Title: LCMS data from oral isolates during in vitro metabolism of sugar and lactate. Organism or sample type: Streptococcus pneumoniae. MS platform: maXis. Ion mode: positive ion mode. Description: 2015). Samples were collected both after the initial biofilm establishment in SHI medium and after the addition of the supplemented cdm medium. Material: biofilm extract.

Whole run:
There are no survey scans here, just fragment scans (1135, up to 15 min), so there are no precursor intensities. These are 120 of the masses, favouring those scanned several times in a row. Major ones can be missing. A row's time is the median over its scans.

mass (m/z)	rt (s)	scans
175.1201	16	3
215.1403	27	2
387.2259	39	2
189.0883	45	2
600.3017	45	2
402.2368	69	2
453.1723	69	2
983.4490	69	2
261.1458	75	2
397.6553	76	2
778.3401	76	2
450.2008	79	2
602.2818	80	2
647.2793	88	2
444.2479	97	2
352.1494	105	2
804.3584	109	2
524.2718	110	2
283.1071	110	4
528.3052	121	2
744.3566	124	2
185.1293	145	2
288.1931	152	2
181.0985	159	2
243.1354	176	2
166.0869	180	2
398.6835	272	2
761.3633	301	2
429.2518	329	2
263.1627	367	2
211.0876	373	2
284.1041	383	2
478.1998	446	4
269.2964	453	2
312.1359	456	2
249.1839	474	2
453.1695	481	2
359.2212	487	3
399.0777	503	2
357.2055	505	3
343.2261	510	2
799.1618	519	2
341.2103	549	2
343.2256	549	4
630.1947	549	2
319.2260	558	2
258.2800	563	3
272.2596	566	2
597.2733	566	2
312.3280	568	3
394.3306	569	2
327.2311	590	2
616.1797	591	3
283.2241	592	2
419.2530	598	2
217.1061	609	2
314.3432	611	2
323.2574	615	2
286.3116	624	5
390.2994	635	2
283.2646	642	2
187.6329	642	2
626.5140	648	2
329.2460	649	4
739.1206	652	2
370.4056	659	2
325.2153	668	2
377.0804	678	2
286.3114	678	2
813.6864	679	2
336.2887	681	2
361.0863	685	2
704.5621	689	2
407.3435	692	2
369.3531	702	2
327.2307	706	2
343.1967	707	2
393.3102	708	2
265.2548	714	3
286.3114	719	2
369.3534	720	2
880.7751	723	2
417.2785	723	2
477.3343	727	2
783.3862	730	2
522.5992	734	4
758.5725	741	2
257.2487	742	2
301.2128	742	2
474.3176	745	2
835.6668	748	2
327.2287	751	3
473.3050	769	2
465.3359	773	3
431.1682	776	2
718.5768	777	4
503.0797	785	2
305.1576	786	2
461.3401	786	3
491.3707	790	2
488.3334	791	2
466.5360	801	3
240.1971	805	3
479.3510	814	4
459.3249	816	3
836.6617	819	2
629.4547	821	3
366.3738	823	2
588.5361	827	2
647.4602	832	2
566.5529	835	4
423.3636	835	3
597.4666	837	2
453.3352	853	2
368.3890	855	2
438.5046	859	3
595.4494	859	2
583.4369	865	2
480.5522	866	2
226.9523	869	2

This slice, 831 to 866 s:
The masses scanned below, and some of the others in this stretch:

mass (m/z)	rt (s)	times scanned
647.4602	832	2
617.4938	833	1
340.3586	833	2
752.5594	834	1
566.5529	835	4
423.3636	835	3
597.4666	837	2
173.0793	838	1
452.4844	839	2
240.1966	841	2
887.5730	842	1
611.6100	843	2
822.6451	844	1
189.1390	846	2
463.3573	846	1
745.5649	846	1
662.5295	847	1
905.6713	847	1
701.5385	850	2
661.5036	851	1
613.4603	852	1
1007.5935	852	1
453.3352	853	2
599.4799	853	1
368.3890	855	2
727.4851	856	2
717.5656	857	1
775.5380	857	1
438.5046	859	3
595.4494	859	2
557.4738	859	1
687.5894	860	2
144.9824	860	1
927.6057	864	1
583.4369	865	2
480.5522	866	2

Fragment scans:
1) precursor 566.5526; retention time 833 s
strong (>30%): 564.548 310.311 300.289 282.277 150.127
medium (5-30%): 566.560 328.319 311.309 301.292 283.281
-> Ion formula probably C36H72NO3+.

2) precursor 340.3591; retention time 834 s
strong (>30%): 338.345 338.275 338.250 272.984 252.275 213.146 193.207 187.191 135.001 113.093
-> Ion formula probably C22H46NO+. This scan alone may not settle the call.

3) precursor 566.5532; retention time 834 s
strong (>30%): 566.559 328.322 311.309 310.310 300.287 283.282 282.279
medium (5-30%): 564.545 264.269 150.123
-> Ion formula probably C36H72NO3+.

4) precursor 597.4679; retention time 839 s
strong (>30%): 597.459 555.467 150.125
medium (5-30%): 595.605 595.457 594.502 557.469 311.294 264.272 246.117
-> No annotation.

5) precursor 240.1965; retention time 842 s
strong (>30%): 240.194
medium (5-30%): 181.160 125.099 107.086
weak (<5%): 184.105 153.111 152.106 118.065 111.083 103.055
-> Ion formula probably C14H26NO2+. This scan alone may not settle the call.

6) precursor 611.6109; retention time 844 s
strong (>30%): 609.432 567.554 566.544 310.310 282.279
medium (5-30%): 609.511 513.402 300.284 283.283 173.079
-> Formula candidates: C38H79N2O3+ 0.31.

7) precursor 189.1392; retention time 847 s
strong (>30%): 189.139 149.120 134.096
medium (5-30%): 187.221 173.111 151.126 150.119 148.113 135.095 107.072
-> C12H17N2+; most likely C12H16N2 as [M+H]+. No structure assigned. This scan alone may not settle the call.
Possible structures for C12H16N2 [M+H]+ (probability):
  2-(N,2,4,6-tetramethylanilino)acetonitrile, Cc1cc(C)c(N(C)CC#N)c(C)c1, p=0.27
  other, p=0.73
Fragment ions:
  189.139 C12H17N2+ precursor
  148.113 C10H14N+ (C2H3N lost)
  134.096 C9H12N+ (C3H5N lost)

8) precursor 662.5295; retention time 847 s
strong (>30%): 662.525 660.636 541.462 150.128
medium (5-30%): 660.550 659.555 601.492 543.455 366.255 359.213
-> Small ions: 150.128 C10H16N+.

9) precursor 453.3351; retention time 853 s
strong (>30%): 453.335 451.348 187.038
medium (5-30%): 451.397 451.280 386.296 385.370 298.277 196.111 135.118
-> Small ions: 135.118 C10H15+.

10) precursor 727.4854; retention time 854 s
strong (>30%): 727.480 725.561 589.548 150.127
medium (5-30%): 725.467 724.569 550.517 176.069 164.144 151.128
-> Small ions: 164.144 C11H18N+.

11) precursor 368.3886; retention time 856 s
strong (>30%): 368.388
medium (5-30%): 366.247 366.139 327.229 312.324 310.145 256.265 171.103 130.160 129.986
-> Ion formula probably C24H50NO+. This scan alone may not settle the call.

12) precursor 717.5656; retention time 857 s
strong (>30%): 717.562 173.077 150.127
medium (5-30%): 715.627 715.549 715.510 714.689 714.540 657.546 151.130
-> Precursor loses C2H4O2 to 657.546.

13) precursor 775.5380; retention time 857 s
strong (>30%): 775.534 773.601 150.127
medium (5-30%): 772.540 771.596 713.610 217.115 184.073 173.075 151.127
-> Unassigned.

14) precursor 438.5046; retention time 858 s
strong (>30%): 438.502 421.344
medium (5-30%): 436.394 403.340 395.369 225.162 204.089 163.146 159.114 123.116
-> Ion formula probably C30H64N+. This scan alone may not settle the call.

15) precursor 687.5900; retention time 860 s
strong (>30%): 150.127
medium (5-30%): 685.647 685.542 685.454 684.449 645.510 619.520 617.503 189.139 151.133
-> Precursor loses C5H8 to 619.520.

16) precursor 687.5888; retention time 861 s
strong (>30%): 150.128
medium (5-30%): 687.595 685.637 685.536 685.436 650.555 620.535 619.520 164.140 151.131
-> Small ions: 150.128 C10H16N+.

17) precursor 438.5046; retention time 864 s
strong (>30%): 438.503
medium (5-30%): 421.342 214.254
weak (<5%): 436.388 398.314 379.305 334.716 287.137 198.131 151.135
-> Ion formula probably C30H64N+. This scan alone may not settle the call.

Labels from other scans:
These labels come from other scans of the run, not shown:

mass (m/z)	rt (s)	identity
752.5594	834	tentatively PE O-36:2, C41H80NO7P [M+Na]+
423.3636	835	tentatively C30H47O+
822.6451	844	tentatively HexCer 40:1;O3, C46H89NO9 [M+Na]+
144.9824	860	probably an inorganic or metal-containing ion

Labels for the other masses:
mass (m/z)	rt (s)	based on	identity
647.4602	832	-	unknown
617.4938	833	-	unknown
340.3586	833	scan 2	tentatively C22H46NO+
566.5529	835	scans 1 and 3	tentatively C36H72NO3+
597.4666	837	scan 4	unknown
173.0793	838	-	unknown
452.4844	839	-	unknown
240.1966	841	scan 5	tentatively C14H26NO2+
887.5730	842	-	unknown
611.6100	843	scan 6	unknown
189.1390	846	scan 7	probably C12H16N2 [M+H]+
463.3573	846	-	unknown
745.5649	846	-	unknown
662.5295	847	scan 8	unknown
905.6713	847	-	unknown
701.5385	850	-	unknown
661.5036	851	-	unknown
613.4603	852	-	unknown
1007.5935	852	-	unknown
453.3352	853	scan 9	unknown
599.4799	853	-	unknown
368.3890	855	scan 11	tentatively C24H50NO+
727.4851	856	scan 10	unknown
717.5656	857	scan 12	unknown
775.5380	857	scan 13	unknown
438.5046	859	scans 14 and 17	tentatively C30H64N+
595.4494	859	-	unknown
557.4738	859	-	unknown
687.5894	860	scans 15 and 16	unknown
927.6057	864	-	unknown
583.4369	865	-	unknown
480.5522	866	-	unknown